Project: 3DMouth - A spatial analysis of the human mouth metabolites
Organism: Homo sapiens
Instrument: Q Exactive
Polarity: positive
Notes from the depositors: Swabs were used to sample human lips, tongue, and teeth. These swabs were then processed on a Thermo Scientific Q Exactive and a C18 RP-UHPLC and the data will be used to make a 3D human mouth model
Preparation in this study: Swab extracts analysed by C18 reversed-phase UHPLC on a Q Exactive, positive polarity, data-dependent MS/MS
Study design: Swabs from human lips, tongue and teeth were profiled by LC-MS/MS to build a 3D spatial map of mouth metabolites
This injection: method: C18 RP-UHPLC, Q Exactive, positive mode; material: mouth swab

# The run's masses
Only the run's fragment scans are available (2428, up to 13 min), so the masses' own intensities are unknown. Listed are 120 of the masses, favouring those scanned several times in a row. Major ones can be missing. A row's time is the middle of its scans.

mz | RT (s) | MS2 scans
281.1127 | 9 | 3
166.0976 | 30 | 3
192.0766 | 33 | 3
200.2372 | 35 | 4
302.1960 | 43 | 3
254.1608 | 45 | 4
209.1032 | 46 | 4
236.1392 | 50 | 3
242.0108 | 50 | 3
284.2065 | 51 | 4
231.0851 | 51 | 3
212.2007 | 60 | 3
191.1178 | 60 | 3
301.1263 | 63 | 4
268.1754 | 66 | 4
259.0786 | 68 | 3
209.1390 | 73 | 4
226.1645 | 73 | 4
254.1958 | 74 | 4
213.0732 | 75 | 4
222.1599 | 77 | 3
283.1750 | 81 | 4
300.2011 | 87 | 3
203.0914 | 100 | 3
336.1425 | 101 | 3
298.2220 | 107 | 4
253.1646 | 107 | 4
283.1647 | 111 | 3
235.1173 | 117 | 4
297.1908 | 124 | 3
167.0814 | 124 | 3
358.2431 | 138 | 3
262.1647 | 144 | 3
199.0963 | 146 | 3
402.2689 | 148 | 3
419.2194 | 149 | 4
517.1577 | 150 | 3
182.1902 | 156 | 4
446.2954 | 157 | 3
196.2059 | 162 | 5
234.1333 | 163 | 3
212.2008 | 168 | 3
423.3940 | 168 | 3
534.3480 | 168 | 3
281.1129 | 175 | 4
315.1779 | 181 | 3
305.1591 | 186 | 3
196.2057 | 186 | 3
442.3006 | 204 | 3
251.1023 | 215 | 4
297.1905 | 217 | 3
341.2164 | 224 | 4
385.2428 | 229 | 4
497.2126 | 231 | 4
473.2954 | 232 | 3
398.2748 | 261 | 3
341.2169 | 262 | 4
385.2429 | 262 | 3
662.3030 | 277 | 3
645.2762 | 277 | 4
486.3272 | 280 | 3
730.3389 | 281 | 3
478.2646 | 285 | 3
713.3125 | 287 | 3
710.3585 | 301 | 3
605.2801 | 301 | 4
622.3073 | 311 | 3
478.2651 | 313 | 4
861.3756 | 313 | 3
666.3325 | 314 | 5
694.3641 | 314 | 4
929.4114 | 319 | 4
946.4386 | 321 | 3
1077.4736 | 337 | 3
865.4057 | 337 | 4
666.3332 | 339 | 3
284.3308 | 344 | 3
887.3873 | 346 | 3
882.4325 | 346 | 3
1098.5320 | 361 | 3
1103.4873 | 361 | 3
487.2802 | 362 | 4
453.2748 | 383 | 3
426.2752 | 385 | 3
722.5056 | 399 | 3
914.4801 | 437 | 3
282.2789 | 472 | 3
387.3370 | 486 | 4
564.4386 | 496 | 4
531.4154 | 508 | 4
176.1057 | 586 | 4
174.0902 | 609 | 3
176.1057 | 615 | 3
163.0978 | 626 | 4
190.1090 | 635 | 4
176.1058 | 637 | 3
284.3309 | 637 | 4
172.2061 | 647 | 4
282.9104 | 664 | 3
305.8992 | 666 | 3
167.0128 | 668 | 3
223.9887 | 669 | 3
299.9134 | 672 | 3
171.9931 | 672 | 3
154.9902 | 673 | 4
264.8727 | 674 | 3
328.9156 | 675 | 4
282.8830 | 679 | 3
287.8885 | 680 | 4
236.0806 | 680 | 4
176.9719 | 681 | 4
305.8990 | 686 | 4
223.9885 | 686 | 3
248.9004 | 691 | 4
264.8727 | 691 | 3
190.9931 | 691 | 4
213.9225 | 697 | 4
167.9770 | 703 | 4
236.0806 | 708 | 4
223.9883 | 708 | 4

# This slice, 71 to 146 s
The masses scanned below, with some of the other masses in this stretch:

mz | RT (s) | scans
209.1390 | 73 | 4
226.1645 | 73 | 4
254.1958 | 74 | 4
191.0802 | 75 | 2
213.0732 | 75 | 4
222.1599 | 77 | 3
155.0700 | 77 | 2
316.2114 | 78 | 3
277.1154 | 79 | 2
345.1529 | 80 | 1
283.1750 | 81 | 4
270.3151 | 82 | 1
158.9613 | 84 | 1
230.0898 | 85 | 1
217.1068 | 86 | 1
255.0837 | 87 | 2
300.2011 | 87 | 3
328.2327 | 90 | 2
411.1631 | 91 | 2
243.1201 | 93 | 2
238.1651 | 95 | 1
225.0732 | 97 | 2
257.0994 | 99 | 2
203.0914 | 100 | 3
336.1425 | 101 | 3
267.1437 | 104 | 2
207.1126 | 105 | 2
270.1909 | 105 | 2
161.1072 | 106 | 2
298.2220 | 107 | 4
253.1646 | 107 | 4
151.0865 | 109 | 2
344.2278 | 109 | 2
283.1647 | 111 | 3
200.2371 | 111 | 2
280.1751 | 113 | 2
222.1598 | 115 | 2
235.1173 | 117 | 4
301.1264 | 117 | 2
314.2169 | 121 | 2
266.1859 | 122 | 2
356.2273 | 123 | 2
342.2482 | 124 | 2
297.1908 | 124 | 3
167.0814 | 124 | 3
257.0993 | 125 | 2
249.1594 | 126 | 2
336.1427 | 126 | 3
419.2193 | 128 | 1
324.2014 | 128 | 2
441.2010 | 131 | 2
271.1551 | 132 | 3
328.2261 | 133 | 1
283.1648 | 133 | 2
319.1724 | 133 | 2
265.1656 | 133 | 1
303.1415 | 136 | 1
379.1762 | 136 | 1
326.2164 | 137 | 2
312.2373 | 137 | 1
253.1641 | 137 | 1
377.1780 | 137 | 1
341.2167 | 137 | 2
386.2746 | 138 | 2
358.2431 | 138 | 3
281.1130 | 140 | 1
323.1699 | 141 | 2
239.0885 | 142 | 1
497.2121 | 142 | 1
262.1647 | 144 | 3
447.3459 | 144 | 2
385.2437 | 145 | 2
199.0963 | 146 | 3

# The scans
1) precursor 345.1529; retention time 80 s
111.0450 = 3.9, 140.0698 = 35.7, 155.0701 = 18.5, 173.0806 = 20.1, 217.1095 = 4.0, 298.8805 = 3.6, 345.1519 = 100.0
Tentative composition C14H26NaO8+. This ion alone may not settle the call.
Peak formulas, by exact mass:
  111.0450 = C6H7O2+
  217.1095 = C10H17O5+
  345.1519 = C14H26NaO8+ precursor

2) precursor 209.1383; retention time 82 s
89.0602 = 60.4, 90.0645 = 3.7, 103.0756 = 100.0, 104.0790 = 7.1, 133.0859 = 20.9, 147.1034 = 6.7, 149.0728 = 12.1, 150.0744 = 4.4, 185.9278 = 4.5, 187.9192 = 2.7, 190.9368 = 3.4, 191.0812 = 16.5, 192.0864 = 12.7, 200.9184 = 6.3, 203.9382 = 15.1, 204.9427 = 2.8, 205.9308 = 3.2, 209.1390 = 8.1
Tentatively COCCOCCOCCOCCO or a related isomer (C9H20O5, [M+H]+).
Peak formulas, by exact mass:
  89.0602 = C4H9O2+
  103.0756 = C5H11O2+
  147.1034 = C7H15O3+ loss of C2H6O2
  209.1390 = C9H21O5+ precursor
Candidates for C9H20O5 [M+H]+, with the chance of each:
  COCCOCCOCCOCCO, p=34%
  none of these, p=66%

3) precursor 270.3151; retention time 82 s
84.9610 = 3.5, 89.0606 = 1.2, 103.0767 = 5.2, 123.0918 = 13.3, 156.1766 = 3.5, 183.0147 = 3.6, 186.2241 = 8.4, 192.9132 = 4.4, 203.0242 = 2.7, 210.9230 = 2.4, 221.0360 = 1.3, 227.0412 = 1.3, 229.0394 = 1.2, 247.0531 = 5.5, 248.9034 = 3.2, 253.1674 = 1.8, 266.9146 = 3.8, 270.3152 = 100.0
Tentative composition C18H40N+. This scan alone may not settle the call.

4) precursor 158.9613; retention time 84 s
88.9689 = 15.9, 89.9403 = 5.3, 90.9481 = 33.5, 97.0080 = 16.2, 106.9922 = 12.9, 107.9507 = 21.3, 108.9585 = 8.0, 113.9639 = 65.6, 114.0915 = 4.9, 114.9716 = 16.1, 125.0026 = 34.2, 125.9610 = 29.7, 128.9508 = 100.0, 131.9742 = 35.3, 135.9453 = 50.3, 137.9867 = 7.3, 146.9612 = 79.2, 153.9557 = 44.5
Reads as salt cluster ion.

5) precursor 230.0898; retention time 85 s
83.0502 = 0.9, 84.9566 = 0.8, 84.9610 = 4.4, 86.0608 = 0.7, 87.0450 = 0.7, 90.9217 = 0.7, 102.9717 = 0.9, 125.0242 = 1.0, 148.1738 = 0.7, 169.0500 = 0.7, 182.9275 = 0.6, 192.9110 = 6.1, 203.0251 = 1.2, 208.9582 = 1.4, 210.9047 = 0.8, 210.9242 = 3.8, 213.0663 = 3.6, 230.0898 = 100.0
Composition C10H13N3NaO2+; not identified further. This ion alone may not settle the call.

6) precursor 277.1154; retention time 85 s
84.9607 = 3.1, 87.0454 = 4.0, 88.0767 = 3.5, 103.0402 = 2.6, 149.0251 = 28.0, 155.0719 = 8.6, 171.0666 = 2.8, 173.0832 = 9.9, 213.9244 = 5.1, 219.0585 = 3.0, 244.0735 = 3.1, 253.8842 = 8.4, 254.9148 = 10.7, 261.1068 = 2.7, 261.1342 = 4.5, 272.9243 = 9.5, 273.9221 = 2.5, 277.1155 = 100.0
Tentatively Cc1ccc(NC(=O)OCCOCCO)cc1N or a related isomer (C12H18N2O4, [M+Na]+). This ion alone may not settle the call.
Peak formulas, by exact mass:
  87.0454 = C4H7O2+
  88.0767 = C4H10NO+
  103.0402 = C4H7O3+
  149.0251 = C8H5O3+
  171.0666 = C8H11O4+
  173.0832 = C8H13O4+
  277.1155 = C12H18N2NaO4+ precursor

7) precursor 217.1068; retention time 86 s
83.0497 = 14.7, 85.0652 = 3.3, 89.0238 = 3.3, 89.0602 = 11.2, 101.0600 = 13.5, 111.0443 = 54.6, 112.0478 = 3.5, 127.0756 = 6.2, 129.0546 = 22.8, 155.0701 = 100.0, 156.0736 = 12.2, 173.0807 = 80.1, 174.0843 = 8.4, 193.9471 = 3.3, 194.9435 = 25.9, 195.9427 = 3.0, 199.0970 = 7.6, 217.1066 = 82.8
Tentative composition C10H17O5+.
Peak formulas, by exact mass:
  83.0497 = C5H7O+
  89.0602 = C4H9O2+
  101.0600 = C5H9O2+
  111.0443 = C6H7O2+
  127.0756 = C7H11O2+ loss of C3H6O3
  129.0546 = C6H9O3+ loss of C4H8O2
  173.0807 = C8H13O4+ loss of C2H4O
  199.0970 = C10H15O4+ loss of H2O
  217.1066 = C10H17O5+ precursor

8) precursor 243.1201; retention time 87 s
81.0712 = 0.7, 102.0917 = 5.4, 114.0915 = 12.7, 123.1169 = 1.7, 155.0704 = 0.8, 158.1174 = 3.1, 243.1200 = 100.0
Composition C10H20NaO5+; not identified further. This ion alone may not settle the call.

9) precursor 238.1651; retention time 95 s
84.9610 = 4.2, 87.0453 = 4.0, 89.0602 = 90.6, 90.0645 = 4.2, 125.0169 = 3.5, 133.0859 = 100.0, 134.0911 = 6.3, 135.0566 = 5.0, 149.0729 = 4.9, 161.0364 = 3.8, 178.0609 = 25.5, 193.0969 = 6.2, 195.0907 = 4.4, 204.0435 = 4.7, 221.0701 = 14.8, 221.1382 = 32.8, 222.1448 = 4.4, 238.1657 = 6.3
Tentatively 15-Crown-5, C1COCCOCCOCCOCCO1 (C10H20O5, [M+NH4]+).
Peak formulas, by exact mass:
  87.0453 = C4H7O2+
  89.0602 = C4H9O2+
  221.1382 = C10H21O5+ loss of NH3
  238.1657 = C10H24NO5+ precursor
Candidates, with the chance of each:
  15-Crown-5, C1COCCOCCOCCOCCO1 as [M+NH4]+, p=59%
  2-[2-[2-[2-(2-aminoethoxy)ethoxy]ethoxy]ethoxy]ethanol, NCCOCCOCCOCCOCCO as [M+H]+, p=5%
  none of these, p=36%

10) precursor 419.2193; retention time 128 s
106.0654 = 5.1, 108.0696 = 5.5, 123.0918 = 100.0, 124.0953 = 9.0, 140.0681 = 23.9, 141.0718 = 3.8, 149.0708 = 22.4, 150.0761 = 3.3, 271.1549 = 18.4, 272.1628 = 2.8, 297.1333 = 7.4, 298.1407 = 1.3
Tentatively Cc1ccc(NC(=O)NC(C)c2ccccn2)cc1NC(=O)NC(C)c1ccccn1 or a related isomer (C23H26N6O2, [M+H]+).
Peak formulas, by exact mass:
  106.0654 = C7H8N+
  123.0918 = C7H11N2+
  149.0708 = C8H9N2O+
  271.1549 = C15H19N4O+
  297.1333 = C16H17N4O2+

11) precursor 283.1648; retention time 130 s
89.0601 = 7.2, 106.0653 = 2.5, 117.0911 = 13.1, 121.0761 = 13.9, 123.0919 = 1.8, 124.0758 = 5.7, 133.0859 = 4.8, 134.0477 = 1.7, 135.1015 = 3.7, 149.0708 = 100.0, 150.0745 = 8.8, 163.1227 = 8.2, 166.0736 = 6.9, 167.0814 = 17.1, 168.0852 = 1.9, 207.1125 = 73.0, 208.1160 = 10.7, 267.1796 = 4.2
Likely formula C14H22N2O4 ([M+H]+, ion C14H23N2O4+).
Peak formulas, by exact mass:
  117.0911 = C6H13O2+
  121.0761 = C7H9N2+
  124.0758 = C7H10NO+
  149.0708 = C8H9N2O+
  163.1227 = C10H15N2+
  167.0814 = C8H11N2O2+
  207.1125 = C11H15N2O2+ loss of C3H8O2

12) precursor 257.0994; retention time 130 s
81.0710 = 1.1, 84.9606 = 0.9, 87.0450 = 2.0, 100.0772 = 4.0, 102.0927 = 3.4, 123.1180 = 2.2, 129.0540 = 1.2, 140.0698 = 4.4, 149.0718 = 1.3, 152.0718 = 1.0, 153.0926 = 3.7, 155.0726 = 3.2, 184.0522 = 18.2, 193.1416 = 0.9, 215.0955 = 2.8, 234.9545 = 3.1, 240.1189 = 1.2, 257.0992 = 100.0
Likely formula C10H18O6 ([M+Na]+, ion C10H18NaO6+). This ion alone may not settle the call.
Peak formulas, by exact mass:
  81.0710 = C6H9+
  87.0450 = C4H7O2+
  153.0926 = C9H13O2+
  257.0992 = C10H18NaO6+ precursor

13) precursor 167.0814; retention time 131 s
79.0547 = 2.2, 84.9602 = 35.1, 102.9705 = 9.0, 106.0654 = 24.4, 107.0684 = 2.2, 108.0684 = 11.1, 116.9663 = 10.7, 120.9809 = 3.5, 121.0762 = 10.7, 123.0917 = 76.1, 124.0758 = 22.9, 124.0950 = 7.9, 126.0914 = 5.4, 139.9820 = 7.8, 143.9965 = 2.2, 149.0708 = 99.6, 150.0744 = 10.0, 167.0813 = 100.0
Likely formula C8H10N2O2 ([M+H]+, ion C8H11N2O2+).
Peak formulas, by exact mass:
  106.0654 = C7H8N+ loss of CH3NO2
  121.0762 = C7H9N2+ loss of CH2O2
  123.0917 = C7H11N2+ loss of CO2
  124.0758 = C7H10NO+ loss of HNCO
  149.0708 = C8H9N2O+ loss of H2O
  167.0813 = C8H11N2O2+ precursor

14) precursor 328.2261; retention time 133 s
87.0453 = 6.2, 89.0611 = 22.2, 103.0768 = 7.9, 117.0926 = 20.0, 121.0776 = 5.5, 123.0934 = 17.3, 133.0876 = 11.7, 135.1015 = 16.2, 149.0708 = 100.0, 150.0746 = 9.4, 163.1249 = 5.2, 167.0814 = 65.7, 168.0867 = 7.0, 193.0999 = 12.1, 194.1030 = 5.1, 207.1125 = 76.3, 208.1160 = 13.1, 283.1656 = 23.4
Tentative composition C16H30N3O4+. The call may need more than this one scan.
Peak formulas, by exact mass:
  87.0453 = C4H7O2+
  103.0768 = C5H11O2+
  117.0926 = C6H13O2+
  121.0776 = C7H9N2+
  123.0934 = C7H11N2+
  135.1015 = C6H15O3+
  149.0708 = C8H9N2O+
  163.1249 = C10H15N2+
  167.0814 = C8H11N2O2+
  283.1656 = C14H23N2O4+ loss of C2H7N

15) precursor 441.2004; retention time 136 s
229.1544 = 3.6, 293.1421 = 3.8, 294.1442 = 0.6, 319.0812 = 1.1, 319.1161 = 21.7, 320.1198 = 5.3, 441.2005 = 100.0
Elutes with scan 10, and together they fit one molecule, C23H26N6O2, as [M+H]+ there and [M+Na]+ here. Tentatively Cc1ccc(NC(=O)NC(C)c2ccccn2)cc1NC(=O)NC(C)c1ccccn1 or a related isomer (C23H26N6O2, [M+Na]+). Class: Benzene and substituted derivatives. This ion alone may not settle the call.
Peak formulas, by exact mass:
  293.1421 = C17H17N4O+
  319.1161 = C16H16N4NaO2+
  441.2005 = C23H26N6NaO2+ precursor

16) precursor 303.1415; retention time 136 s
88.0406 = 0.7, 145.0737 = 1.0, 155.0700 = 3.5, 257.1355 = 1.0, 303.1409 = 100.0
Likely formula C12H24O7 ([M+Na]+, ion C12H24NaO7+). This ion alone may not settle the call.
Peak formulas, by exact mass:
  257.1355 = C11H22NaO5+ loss of CH2O2
  303.1409 = C12H24NaO7+ precursor

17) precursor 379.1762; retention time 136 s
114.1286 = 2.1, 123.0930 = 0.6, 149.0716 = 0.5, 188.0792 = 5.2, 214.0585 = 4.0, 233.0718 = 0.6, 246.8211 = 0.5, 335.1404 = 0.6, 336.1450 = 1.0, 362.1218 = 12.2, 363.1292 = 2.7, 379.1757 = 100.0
Fragments with one fitting formula: 123.0930 C7H11N2+, 114.1286 C7H16N+.

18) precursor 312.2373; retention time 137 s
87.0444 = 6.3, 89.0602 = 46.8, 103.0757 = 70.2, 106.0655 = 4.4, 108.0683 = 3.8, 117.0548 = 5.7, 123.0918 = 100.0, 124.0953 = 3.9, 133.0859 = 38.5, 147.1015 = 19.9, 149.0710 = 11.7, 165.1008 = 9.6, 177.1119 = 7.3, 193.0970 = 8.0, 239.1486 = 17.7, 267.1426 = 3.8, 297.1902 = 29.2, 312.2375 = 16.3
Fragments with one fitting formula: 89.0602 C4H9O2+, 87.0444 C4H7O2+. Commonly read as 89.0602 (polyethylene glycol unit), though other structures fit.

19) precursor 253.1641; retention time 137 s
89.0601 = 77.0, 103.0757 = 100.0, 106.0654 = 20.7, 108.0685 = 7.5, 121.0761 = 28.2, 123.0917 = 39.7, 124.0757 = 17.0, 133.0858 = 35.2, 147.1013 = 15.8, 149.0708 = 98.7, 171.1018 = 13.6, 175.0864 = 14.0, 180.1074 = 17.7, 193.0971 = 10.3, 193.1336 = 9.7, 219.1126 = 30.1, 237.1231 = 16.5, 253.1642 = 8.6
Likely formula C11H24O6 ([M+H]+, ion C11H25O6+). Much of the strong signal is not assigned to this ion.

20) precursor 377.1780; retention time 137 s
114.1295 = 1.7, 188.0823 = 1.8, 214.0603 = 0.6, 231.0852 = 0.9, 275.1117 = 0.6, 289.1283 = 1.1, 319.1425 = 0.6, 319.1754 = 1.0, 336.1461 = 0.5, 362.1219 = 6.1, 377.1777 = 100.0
Composition C15H30NaO9+; not identified further. This ion alone may not settle the call.

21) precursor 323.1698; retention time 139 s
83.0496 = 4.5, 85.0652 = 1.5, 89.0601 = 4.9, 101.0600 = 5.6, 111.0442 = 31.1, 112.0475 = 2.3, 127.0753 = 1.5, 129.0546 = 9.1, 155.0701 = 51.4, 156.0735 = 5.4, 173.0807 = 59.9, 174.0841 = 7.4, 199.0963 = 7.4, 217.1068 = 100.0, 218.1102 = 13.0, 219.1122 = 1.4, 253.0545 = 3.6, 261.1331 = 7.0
Composition C14H27O8+; not identified further. Class: Fatty Acyls.
Peak formulas, by exact mass:
  83.0496 = C5H7O+
  89.0601 = C4H9O2+
  101.0600 = C5H9O2+
  111.0442 = C6H7O2+
  129.0546 = C6H9O3+
  173.0807 = C8H13O4+
  217.1068 = C10H17O5+
  261.1331 = C12H21O6+ loss of C2H6O2

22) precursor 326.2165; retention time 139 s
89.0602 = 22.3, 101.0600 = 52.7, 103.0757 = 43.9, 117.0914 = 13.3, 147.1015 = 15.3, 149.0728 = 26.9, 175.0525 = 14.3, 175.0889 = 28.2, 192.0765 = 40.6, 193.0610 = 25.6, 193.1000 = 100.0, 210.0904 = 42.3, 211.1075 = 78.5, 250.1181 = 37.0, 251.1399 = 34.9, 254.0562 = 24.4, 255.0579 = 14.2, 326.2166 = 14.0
Composition C14H32NO7+; not identified further. Much of the strong signal is not assigned to this ion.

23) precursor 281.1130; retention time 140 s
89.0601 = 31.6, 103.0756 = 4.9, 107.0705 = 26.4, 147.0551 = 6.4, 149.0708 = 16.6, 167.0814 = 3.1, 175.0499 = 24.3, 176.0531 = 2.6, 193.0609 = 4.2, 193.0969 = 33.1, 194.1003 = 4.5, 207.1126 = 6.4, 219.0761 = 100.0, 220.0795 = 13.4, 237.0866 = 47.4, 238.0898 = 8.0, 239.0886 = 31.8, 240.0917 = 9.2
Candidate ion formulas, none certain: C13H17N2O5+, score 0.34. Losses from the precursor: C5H8O4 to 149.0708. Fragments with one fitting formula: 89.0601 C4H9O2+. Commonly read as 89.0601 (polyethylene glycol unit), though other structures fit.

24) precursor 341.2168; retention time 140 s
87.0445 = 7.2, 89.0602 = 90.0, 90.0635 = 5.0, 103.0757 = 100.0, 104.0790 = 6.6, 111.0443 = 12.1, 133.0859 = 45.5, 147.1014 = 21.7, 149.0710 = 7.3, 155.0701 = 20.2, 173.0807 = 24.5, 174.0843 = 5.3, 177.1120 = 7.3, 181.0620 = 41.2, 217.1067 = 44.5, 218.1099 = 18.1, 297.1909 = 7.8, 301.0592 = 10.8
Tentatively COCCOCCOCCOCCOCCOCCOCCO or a related isomer (C15H32O8, [M+H]+).
Peak formulas, by exact mass:
  87.0445 = C4H7O2+
  89.0602 = C4H9O2+
  103.0757 = C5H11O2+
  111.0443 = C6H7O2+
  147.1014 = C7H15O3+
  173.0807 = C8H13O4+
  177.1120 = C8H17O4+
  297.1909 = C13H29O7+ loss of C2H4O
Candidates for C15H32O8 [M+H]+, with the chance of each:
  COCCOCCOCCOCCOCCOCCOCCO, p=40%
  none of these, p=60%

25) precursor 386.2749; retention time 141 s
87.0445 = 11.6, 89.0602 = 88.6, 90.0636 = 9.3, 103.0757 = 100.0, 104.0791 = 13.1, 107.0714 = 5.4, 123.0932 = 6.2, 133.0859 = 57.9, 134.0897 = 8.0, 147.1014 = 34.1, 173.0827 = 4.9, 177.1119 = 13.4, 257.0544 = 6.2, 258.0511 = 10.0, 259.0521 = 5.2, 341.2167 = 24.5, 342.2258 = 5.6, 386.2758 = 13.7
Tentative composition C17H40NO8+.
Peak formulas, by exact mass:
  87.0445 = C4H7O2+
  89.0602 = C4H9O2+
  103.0757 = C5H11O2+
  107.0714 = C4H11O3+
  147.1014 = C7H15O3+
  173.0827 = C8H13O4+
  177.1119 = C8H17O4+
  341.2167 = C15H33O8+ loss of C2H7N
  386.2758 = C17H40NO8+ precursor

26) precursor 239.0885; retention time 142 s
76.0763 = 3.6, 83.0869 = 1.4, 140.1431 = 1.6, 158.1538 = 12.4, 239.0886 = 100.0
Composition C10H16NaO5+; not identified further. This ion alone may not settle the call.

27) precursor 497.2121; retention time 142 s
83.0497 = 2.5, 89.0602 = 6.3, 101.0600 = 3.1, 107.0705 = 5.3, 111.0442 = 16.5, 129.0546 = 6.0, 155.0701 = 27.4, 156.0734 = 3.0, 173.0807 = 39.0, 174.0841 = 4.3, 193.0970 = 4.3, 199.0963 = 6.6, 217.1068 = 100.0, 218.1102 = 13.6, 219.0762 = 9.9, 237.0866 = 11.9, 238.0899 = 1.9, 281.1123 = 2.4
Reads as magnesium adduct ion (MgC17H37N4O9S+). This scan alone may not settle the call.

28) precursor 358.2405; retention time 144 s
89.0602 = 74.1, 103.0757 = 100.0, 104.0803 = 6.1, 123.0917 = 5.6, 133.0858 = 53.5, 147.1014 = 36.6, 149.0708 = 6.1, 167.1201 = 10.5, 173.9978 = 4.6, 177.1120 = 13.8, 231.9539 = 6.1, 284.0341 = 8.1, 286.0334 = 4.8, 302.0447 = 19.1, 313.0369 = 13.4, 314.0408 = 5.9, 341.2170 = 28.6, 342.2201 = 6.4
Comes out with scan 24, and the two masses fit one molecule, C15H32O8, as [M+H]+ there and [M+NH4]+ here. Tentatively COCCOCCOCCOCCOCCOCCOCCO or a related isomer (C15H32O8, [M+NH4]+).
Peak formulas, by exact mass:
  89.0602 = C4H9O2+
  103.0757 = C5H11O2+
  147.1014 = C7H15O3+
  177.1120 = C8H17O4+
  341.2170 = C15H33O8+ loss of NH3
Candidates for C15H32O8 [M+NH4]+, with the chance of each:
  COCCOCCOCCOCCOCCOCCOCCO, p=31%
  none of these, p=69%

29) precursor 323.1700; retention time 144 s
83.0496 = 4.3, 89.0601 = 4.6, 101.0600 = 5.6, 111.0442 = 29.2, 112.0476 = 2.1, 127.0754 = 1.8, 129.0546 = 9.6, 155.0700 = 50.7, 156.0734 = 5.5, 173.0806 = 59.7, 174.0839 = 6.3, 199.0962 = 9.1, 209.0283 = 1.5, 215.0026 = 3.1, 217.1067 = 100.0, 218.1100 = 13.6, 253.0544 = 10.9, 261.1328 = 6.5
Composition C14H27O8+; not identified further. Class: Fatty Acyls.
Peak formulas, by exact mass:
  83.0496 = C5H7O+
  89.0601 = C4H9O2+
  101.0600 = C5H9O2+
  111.0442 = C6H7O2+
  129.0546 = C6H9O3+
  173.0806 = C8H13O4+
  217.1067 = C10H17O5+
  261.1328 = C12H21O6+ loss of C2H6O2

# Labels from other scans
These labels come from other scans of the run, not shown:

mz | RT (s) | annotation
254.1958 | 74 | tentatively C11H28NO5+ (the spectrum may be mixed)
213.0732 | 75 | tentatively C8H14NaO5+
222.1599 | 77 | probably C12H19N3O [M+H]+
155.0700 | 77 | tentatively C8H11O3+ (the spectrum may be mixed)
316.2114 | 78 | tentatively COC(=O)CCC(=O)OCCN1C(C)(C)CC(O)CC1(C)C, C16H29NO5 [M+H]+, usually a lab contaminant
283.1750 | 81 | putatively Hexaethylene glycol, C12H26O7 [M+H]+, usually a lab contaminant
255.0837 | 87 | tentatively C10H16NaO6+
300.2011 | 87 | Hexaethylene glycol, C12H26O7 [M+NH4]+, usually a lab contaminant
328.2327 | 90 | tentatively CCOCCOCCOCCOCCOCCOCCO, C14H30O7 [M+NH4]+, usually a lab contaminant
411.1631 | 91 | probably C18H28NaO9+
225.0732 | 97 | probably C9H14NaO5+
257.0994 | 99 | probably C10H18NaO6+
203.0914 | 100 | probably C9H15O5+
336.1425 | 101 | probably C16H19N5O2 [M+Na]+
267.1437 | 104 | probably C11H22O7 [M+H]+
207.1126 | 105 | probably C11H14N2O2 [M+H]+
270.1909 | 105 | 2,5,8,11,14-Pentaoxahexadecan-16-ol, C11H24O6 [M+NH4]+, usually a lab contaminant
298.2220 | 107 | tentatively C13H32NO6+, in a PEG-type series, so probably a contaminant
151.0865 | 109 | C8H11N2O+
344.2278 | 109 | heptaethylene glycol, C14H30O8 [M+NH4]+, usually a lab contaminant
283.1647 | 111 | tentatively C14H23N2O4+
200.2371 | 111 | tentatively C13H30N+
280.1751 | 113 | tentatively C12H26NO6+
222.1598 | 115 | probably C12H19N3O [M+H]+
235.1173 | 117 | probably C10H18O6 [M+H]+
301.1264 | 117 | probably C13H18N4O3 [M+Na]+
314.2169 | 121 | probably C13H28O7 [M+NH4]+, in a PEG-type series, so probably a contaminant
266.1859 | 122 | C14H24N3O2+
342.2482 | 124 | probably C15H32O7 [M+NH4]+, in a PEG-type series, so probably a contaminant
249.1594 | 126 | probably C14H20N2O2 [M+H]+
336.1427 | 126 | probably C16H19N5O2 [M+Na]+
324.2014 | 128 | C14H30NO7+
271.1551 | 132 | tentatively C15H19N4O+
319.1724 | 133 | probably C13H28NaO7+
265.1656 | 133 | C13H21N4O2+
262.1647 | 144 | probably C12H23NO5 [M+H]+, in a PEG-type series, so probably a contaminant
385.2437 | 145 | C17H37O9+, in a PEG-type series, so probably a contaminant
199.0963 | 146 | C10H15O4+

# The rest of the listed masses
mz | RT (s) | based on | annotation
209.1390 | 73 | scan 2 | tentatively COCCOCCOCCOCCO or an isomer, C9H20O5 [M+H]+, usually a lab contaminant
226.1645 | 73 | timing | probably [M+NH4]+ of the molecule that gives 209.1390 (tentatively COCCOCCOCCOCCO or an isomer), usually a lab contaminant
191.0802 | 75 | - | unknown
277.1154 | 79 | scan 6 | tentatively Cc1ccc(NC(=O)OCCOCCO)cc1N or an isomer, C12H18N2O4 [M+Na]+
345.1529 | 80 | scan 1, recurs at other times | tentatively C14H26NaO8+ (perhaps background, or a peak's tail)
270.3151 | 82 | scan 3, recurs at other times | tentatively C18H40N+ (perhaps background, or a peak's tail)
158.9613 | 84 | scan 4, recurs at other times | probably a salt cluster ion (perhaps background, or a peak's tail)
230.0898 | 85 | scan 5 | probably C10H13N3NaO2+
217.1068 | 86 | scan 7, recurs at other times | tentatively C10H17O5+ (perhaps background, or a peak's tail)
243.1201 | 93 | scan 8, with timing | probably [M+Na]+ of the molecule that gives 238.1651 (tentatively 15-Crown-5), usually a lab contaminant
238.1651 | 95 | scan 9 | tentatively 15-Crown-5, C10H20O5 [M+NH4]+, usually a lab contaminant
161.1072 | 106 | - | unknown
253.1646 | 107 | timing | probably [M+H]+ of the molecule that gives 270.1909 (2,5,8,11,14-Pentaoxahexadecan-16-ol), usually a lab contaminant
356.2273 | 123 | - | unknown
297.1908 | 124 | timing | probably [M+H]+ of the molecule that gives 314.2169 (C13H28O7), in a PEG-type series, so probably a contaminant
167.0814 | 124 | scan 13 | probably C8H10N2O2 [M+H]+
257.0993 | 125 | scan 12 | probably C10H18O6 [M+Na]+
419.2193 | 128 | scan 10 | tentatively Cc1ccc(NC(=O)NC(C)c2ccccn2)cc1NC(=O)NC(C)c1ccccn1 or an isomer, C23H26N6O2 [M+H]+
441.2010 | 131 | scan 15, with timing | probably [M+Na]+ of the molecule that gives 419.2193 (C23H26N6O2)
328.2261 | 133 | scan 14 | tentatively C16H30N3O4+
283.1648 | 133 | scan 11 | probably C14H22N2O4 [M+H]+
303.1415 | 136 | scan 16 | probably C12H24O7 [M+Na]+
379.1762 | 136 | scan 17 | unknown
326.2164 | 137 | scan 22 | probably C14H32NO7+ (the spectrum may be mixed)
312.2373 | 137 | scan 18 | unknown
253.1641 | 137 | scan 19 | probably C11H24O6 [M+H]+ (the spectrum may be mixed), in a PEG-type series, so probably a contaminant
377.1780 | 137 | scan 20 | probably C15H30NaO9+
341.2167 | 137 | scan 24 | tentatively COCCOCCOCCOCCOCCOCCOCCO or an isomer, C15H32O8 [M+H]+, usually a lab contaminant
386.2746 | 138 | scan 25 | tentatively C17H40NO8+, in a PEG-type series, so probably a contaminant
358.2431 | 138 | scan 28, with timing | probably [M+NH4]+ of the molecule that gives 341.2167 (tentatively COCCOCCOCCOCCOCCOCCOCCO or an isomer), usually a lab contaminant
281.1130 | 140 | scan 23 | unknown
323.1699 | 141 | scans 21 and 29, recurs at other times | C14H27O8+ (perhaps background, or a peak's tail)
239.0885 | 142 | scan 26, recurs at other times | probably C10H16NaO5+ (perhaps background, or a peak's tail)
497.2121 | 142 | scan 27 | probably a magnesium adduct ion
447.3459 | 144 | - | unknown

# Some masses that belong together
- At 73 s, 2 masses probably come from one molecule, tentatively COCCOCCOCCOCCO or an isomer (C9H20O5), usually a lab contaminant: 209.1390 [M+H]+ and 226.1645 [M+NH4]+.
- At 95 s, 2 masses probably come from one molecule, tentatively 15-Crown-5 (C10H20O5), usually a lab contaminant: 238.1651 [M+NH4]+ and 243.1201 [M+Na]+.
- At 105 s, 2 masses probably come from one molecule, 2,5,8,11,14-Pentaoxahexadecan-16-ol (C11H24O6), usually a lab contaminant: 270.1909 [M+NH4]+ and 253.1646 [M+H]+.
- At 121 s, 2 masses probably come from one molecule, C13H28O7, in a PEG-type series, so probably a contaminant: 314.2169 [M+NH4]+ and 297.1908 [M+H]+.
- At 128 s, 2 masses probably come from one molecule, tentatively Cc1ccc(NC(=O)NC(C)c2ccccn2)cc1NC(=O)NC(C)c1ccccn1 or an isomer (C23H26N6O2): 419.2193 [M+H]+ and 441.2010 [M+Na]+.
- At 137 s, 2 masses probably come from one molecule, tentatively COCCOCCOCCOCCOCCOCCOCCO or an isomer (C15H32O8), usually a lab contaminant: 341.2167 [M+H]+ and 358.2431 [M+NH4]+.